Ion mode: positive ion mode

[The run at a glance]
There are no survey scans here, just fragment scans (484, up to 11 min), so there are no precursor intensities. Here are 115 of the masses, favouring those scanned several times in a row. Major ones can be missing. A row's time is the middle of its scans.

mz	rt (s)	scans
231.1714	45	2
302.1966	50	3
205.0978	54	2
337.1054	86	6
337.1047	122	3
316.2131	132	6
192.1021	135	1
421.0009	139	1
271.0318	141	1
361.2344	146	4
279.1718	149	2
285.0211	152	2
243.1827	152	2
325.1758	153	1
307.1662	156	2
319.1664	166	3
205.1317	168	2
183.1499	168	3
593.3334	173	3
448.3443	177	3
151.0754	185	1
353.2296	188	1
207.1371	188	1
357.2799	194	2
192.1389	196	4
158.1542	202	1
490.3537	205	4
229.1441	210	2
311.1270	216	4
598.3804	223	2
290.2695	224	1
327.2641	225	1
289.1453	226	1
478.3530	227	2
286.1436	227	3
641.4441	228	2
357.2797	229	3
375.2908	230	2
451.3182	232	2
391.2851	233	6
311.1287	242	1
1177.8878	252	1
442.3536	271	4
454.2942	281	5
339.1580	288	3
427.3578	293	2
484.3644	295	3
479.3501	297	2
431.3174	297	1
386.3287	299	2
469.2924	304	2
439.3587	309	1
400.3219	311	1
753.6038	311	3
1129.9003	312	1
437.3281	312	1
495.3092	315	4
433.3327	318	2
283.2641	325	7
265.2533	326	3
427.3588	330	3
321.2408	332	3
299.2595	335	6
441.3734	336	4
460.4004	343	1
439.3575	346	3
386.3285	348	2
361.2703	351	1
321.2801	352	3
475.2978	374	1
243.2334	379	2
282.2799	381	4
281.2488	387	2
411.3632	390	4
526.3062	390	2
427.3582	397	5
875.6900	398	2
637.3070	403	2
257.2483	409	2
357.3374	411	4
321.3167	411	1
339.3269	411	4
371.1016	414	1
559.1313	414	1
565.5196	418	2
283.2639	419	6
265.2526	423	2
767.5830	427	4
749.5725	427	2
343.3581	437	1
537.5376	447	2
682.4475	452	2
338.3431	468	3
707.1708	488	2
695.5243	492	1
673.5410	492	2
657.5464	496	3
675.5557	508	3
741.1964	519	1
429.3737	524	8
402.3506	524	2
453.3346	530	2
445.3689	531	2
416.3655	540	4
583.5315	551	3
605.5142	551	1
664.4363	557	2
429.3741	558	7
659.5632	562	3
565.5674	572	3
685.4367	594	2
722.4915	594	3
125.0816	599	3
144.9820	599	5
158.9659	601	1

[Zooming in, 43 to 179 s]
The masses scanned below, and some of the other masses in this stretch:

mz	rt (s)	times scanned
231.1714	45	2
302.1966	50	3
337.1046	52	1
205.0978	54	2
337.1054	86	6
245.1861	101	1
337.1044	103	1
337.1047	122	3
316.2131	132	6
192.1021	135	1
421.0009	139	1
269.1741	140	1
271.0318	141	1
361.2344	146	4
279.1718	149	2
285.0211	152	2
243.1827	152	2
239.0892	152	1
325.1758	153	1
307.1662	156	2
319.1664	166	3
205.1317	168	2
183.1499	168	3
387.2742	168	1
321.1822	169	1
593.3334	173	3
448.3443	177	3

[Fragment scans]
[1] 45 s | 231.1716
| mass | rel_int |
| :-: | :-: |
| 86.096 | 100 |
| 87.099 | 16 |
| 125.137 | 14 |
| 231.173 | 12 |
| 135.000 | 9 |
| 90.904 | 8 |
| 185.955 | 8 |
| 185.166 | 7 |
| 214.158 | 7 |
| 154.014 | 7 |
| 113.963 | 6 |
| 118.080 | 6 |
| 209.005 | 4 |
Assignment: Ion C11H23N2O3+, likely [M+H]+ of C11H22N2O3; structure open. Likely class: Carboxylic acids and derivatives.
Annotated peaks:
86.096 C5H12N+
185.166 C10H21N2O+ (CH2O2 lost)
Candidates for C11H22N2O3 [M+H]+, with the chance of each:
0.10 Leucylvaline, CC(C)CC(N)C(=O)NC(C(=O)O)C(C)C
0.90 none of these

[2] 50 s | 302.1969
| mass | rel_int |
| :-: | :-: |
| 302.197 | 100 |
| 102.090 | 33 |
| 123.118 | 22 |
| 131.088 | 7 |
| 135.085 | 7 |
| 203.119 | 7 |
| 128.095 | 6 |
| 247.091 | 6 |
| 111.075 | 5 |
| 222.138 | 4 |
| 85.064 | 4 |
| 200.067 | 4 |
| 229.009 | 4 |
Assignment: Ion formula probably C15H28NO5+. This scan alone may not settle the call.

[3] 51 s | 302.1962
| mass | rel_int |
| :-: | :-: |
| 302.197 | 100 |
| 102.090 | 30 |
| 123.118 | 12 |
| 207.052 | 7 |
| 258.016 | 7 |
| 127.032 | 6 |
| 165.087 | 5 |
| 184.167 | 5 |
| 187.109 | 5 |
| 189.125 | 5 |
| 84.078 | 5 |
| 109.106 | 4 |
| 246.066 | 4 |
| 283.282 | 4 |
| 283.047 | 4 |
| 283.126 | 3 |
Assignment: Ion formula probably C15H28NO5+.

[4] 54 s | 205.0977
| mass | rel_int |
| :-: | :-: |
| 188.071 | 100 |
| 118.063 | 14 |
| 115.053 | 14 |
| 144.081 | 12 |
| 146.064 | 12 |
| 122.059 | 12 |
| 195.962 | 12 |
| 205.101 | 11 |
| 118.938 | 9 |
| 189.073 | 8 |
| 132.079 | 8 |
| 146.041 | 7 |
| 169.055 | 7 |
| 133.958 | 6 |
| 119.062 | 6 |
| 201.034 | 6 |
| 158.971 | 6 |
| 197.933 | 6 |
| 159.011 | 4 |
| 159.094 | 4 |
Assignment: Ion C11H13N2O2+, likely [M+H]+ of C11H12N2O2; structure open.
Annotated peaks:
115.053 C9H7+ (C2H6N2O2 lost)
144.081 C10H10N+ (CH3NO2 lost)
188.071 C11H10NO2+ (NH3 lost)
Candidates for C11H12N2O2 [M+H]+, with the chance of each:
0.22 Tryptophan, NC(Cc1c[nH]c2ccccc12)C(=O)O
0.05 2-(1H-indol-3-ylmethylamino)acetic acid, O=C(O)CNCc1c[nH]c2ccccc12
0.73 none of these

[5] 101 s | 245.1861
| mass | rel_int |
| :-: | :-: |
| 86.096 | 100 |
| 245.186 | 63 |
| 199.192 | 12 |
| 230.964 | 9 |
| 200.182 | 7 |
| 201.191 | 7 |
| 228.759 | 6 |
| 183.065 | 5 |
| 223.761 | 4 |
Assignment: Ion C12H25N2O3+, likely [M+H]+ of C12H24N2O3; structure open. Likely class: Carboxylic acids and derivatives.
Annotated peaks:
86.096 C5H12N+
245.186 C12H25N2O3+ (precursor)

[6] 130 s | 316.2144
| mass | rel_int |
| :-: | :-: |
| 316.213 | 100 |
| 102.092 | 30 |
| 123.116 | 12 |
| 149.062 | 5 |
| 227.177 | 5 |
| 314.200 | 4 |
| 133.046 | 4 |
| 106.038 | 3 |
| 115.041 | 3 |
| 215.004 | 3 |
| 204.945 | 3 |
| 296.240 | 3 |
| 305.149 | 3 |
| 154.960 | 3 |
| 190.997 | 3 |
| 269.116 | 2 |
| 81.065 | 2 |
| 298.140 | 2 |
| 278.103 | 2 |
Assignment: Ion C16H30NO5+, likely [M+H]+ of C16H29NO5; structure open. This scan alone may not settle the call.
Annotated peaks:
102.092 C5H12NO+
115.041 C8H5N+•
123.116 C9H15+
316.213 C16H30NO5+ (precursor)

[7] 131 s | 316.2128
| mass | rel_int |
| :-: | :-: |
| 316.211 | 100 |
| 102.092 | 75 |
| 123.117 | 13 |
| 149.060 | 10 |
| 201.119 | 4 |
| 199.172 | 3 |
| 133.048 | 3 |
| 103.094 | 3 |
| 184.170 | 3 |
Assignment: Ion C16H30NO5+, likely [M+H]+ of C16H29NO5; structure open. This scan alone may not settle the call.
Annotated peaks:
102.092 C5H12NO+
123.117 C9H15+
149.060 C9H9O2+
184.170 C11H22NO+
316.211 C16H30NO5+ (precursor)
Candidates for C16H29NO5 [M+H]+, with the chance of each:
0.09 COC(=O)CCC(=O)OCCN1C(C)(C)CC(O)CC1(C)C
0.03 CC1(C)CC(OC(=O)CCCC(=O)O)CC(C)(C)N1CCO (in silico)
0.88 none of these

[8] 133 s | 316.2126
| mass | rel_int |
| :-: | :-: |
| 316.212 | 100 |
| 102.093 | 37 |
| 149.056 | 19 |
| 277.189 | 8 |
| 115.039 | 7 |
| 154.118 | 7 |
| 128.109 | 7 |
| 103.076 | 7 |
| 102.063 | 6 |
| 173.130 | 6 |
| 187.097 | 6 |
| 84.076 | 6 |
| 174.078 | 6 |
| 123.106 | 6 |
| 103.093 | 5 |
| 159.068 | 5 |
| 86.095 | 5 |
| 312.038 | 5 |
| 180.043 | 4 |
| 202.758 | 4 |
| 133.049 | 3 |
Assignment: The ion is C16H30NO5+. This scan alone may not settle the call.

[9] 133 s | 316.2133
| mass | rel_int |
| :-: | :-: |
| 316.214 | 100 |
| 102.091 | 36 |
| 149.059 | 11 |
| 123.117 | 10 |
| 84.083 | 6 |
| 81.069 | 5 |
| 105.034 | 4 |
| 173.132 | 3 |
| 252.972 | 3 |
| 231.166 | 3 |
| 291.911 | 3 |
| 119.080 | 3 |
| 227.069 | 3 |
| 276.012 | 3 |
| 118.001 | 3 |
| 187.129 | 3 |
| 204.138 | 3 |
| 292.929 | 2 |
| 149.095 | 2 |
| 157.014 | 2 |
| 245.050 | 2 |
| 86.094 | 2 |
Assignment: Ion C16H30NO5+, likely [M+H]+ of C16H29NO5; structure open. This scan alone may not settle the call.
Annotated peaks:
102.091 C5H12NO+
105.034 C7H5O+
123.117 C9H15+
149.059 C9H9O2+
173.132 C13H17+
204.138 C13H18NO+
316.214 C16H30NO5+ (precursor)
Candidates for C16H29NO5 [M+H]+, with the chance of each:
0.09 COC(=O)CCC(=O)OCCN1C(C)(C)CC(O)CC1(C)C
0.03 CC1(C)CC(OC(=O)CCCC(=O)O)CC(C)(C)N1CCO (in silico)
0.88 none of these

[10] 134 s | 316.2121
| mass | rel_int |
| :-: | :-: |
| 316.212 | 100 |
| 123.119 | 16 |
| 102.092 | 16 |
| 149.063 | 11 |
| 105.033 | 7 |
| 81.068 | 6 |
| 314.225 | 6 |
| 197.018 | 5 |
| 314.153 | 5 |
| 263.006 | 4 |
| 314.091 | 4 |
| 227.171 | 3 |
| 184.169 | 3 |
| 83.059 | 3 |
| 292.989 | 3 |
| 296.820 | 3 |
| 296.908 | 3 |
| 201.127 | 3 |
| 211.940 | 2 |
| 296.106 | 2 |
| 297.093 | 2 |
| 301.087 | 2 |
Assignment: The ion is C16H30NO5+. This scan alone may not settle the call.

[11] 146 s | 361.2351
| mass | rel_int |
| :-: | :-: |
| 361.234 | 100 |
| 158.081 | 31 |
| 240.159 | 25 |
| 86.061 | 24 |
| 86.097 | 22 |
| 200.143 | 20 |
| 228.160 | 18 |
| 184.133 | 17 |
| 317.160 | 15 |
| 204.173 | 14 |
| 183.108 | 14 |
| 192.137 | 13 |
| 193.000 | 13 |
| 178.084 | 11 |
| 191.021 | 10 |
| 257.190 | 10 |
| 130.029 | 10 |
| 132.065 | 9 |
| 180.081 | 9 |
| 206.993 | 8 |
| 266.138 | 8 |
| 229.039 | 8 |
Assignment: Fragments with one fitting formula: 158.081 C7H12NO3+, 132.065 C5H10NO3+, 86.097 C5H12N+, 86.061 C4H8NO+. Often a marker: 86.097 (leucine or isoleucine immonium); isomers are possible.

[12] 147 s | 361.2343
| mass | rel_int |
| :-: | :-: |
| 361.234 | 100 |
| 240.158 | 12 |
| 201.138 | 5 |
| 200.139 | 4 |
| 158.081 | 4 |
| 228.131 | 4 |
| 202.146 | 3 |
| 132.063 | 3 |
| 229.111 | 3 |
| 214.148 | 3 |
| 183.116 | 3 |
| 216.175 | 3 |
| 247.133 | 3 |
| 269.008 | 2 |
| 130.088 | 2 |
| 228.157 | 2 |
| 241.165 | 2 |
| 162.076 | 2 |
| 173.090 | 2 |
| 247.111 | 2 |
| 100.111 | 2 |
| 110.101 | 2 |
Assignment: Fragments with one fitting formula: 100.111 C6H14N+.

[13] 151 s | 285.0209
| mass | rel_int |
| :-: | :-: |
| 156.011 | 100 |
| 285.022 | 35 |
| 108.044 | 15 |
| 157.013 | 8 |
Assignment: Likely Sulfachloropyridazine, Nc1ccc(S(=O)(=O)Nc2ccc(Cl)nn2)cc1 (C10H9ClN4O2S, [M+H]+). This scan alone may not settle the call.
Annotated peaks:
108.044 C6H6NO+
156.011 C6H6NO2S+
285.022 C10H10ClN4O2S+ (precursor)
Candidates for C10H9ClN4O2S [M+H]+, with the chance of each:
0.77 Sulfachloropyridazine, Nc1ccc(S(=O)(=O)Nc2ccc(Cl)nn2)cc1
0.10 Sulfaclozine, Nc1ccc(S(=O)(=O)Nc2cncc(Cl)n2)cc1
0.13 none of these

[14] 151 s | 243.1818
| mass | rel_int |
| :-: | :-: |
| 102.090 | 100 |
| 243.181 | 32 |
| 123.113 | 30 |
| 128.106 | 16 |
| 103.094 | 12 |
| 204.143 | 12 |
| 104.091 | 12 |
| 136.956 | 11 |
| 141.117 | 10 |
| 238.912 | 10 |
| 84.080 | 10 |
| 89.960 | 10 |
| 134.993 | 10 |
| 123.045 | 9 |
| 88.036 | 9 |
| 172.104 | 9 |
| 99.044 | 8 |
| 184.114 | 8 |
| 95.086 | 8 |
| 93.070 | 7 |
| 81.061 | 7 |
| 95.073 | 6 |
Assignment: Fragments with one fitting formula: 95.086 C7H11+, 93.070 C7H9+, 84.080 C5H10N+.

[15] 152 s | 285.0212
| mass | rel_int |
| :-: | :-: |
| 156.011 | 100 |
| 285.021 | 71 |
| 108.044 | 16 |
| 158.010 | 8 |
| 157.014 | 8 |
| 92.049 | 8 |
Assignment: Likely Sulfachloropyridazine, Nc1ccc(S(=O)(=O)Nc2ccc(Cl)nn2)cc1 (C10H9ClN4O2S, [M+H]+). Likely class: Benzene and substituted derivatives. This scan alone may not settle the call.
Annotated peaks:
92.049 C6H6N+
108.044 C6H6NO+
156.011 C6H6NO2S+
285.021 C10H10ClN4O2S+ (precursor)
Candidates for C10H9ClN4O2S [M+H]+, with the chance of each:
0.77 Sulfachloropyridazine, Nc1ccc(S(=O)(=O)Nc2ccc(Cl)nn2)cc1
0.10 Sulfaclozine, Nc1ccc(S(=O)(=O)Nc2cncc(Cl)n2)cc1
0.13 none of these

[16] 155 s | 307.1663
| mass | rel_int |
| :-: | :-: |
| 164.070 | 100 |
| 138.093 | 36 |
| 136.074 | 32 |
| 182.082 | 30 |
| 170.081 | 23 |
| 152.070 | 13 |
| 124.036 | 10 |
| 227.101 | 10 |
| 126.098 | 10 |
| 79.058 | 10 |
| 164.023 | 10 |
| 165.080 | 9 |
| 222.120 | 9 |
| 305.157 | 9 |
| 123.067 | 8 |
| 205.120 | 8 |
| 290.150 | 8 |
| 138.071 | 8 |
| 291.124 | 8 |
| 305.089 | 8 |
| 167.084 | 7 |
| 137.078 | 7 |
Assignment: Ion formula probably C16H23N2O4+.
Annotated peaks:
136.074 C8H10NO+
152.070 C8H10NO2+
164.070 C9H10NO2+
170.081 C8H12NO3+
227.101 C10H15N2O4+ (C6H8 lost)

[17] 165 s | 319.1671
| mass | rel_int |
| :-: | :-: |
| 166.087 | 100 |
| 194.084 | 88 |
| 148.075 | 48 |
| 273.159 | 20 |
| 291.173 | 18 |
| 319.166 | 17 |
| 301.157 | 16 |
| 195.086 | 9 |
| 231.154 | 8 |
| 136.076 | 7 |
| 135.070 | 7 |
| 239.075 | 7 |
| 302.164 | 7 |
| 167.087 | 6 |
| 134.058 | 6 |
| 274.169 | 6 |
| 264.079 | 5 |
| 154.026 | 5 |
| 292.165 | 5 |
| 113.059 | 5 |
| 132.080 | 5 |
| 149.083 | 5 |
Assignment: Ion C17H23N2O4+, likely [M+H]+ of C17H22N2O4; structure open. This scan alone may not settle the call.
Annotated peaks:
113.059 C6H9O2+
132.080 C9H10N+
136.076 C8H10NO+
148.075 C9H10NO+
166.087 C9H12NO2+
273.159 C16H21N2O2+ (CH2O2 lost)
319.166 C17H23N2O4+ (precursor)
Candidates for C17H22N2O4 [M+H]+, with the chance of each:
0.12 CCc1c(Cc2[nH]c(C(=O)O)c(C)c2CC)[nH]c(C(=O)O)c1C
0.88 none of these

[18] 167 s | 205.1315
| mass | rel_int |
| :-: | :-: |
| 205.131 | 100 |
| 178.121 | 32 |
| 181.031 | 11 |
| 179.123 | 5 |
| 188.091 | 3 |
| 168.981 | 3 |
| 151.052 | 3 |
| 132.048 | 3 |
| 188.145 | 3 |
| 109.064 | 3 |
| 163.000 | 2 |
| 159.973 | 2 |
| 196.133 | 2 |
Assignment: The ion is C10H18N2NaO+. This scan alone may not settle the call.
Annotated peaks:
178.121 C9H17NNaO+ (HCN lost)
205.131 C10H18N2NaO+ (precursor)

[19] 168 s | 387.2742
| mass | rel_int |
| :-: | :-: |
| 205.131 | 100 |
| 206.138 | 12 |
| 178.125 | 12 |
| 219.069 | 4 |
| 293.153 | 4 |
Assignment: The ion is C20H36N4NaO2+.
Annotated peaks:
205.131 C10H18N2NaO+

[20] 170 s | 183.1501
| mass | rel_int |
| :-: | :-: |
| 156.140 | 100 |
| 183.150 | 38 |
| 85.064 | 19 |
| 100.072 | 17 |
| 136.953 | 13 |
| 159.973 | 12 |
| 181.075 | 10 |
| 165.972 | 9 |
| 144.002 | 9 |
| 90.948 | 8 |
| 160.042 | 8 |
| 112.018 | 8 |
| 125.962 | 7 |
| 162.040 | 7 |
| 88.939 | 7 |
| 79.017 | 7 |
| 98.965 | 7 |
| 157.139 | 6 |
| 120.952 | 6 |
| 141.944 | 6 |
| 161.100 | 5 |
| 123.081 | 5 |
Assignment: The ion is C10H19N2O+. This scan alone may not settle the call.

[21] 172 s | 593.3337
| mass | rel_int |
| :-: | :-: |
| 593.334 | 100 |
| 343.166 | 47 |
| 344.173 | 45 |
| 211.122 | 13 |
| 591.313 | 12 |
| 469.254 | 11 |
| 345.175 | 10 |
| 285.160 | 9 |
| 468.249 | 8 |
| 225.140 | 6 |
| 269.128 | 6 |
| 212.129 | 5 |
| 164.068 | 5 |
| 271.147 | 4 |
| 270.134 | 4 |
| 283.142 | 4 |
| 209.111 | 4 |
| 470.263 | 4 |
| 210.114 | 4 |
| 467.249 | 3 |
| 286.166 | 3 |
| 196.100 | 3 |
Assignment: Ion formula probably C33H45N4O6+. Likely class: Tetrapyrroles and derivatives.
Annotated peaks:
211.122 C14H15N2+
225.140 C15H17N2+
269.128 C16H17N2O2+
270.134 C13H20NO5+
271.147 C21H19+
285.160 C17H21N2O2+
343.166 C19H23N2O4+
468.249 C26H34N3O5+
469.254 C26H35N3O5+•
470.263 C26H36N3O5+
593.334 C33H45N4O6+ (precursor)
Candidates for C33H44N4O6 [M+H]+, with the chance of each:
0.47 Urobilinogen, CCC1=C(C)C(Cc2[nH]c(Cc3[nH]c(CC4NC(=O)C(C)=C4CC)c(C)c3CCC(=O)O)c(CCC(=O)O)c2C)NC1=O
0.53 none of these

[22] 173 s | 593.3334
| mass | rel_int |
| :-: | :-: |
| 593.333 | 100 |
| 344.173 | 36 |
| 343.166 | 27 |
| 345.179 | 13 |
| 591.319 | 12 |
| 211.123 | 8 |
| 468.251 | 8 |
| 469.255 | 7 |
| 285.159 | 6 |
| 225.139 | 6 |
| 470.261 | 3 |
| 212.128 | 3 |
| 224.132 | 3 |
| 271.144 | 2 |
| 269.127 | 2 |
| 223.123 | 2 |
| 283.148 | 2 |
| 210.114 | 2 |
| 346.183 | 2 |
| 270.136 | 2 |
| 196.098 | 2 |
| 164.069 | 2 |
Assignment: Ion C33H45N4O6+, likely [M+H]+ of C33H44N4O6; structure open. Likely class: Tetrapyrroles and derivatives.
Annotated peaks:
164.069 C9H10NO2+
196.098 C10H14NO3+
211.123 C14H15N2+
223.123 C15H15N2+
225.139 C15H17N2+
269.127 C16H17N2O2+
271.144 C16H19N2O2+
283.148 C22H19+
285.159 C17H21N2O2+
343.166 C19H23N2O4+
469.255 C28H37O6+
593.333 C33H45N4O6+ (precursor)
Candidates for C33H44N4O6 [M+H]+, with the chance of each:
0.12 CCC1=C(C)C(=O)NC1CC1=NC(=Cc2[nH]c(CC3NC(=O)C(CC)C3C)c(C)c2CCC(=O)O)C(CCC(=O)O)=C1C (in silico)
0.04 CCC=C(C)C(Cc1[nH]c(C=C2N=C(CC3NC(=O)C(C)=C3CC)C(C)=C2CCC(=O)O)c(CCC(=O)O)c1C)NC=O
0.84 none of these

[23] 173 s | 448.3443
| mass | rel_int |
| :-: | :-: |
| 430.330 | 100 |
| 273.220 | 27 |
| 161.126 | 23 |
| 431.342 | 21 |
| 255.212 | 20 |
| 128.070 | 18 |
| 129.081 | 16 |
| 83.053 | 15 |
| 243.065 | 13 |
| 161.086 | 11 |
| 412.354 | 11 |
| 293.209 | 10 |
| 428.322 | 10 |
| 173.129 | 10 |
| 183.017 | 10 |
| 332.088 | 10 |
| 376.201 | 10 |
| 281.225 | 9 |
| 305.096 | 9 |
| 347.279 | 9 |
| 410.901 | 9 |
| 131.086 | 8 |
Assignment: Ion formula probably C27H46NO4+. Likely class: Steroids and steroid derivatives.
Annotated peaks:
128.070 C6H10NO2+
131.086 C10H11+
273.220 C19H29O+
293.209 C18H29O3+
430.330 C27H44NO3+ (H2O lost)

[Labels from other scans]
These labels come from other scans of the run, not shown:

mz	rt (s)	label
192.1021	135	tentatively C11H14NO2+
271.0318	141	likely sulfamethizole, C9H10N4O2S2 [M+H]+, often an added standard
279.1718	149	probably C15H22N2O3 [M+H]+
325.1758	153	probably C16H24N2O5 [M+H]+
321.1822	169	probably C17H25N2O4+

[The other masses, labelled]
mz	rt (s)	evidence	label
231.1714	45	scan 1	probably C11H22N2O3 [M+H]+
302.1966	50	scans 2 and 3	tentatively C15H28NO5+
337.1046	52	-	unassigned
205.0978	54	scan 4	probably C11H12N2O2 [M+H]+
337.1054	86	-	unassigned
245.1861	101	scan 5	probably C12H24N2O3 [M+H]+
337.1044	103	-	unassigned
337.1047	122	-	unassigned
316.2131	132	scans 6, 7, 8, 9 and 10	probably C16H29NO5 [M+H]+
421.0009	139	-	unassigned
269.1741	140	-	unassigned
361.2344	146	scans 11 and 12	unassigned
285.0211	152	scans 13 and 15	likely Sulfachloropyridazine, C10H9ClN4O2S [M+H]+, often an added standard
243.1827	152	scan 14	unassigned
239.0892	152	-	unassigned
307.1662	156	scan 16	tentatively C16H23N2O4+
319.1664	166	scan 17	probably C17H22N2O4 [M+H]+
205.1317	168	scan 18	probably C10H18N2NaO+
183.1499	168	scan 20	probably C10H19N2O+
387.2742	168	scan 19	C20H36N4NaO2+
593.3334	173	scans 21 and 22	probably C33H44N4O6 [M+H]+
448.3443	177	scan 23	tentatively C27H46NO4+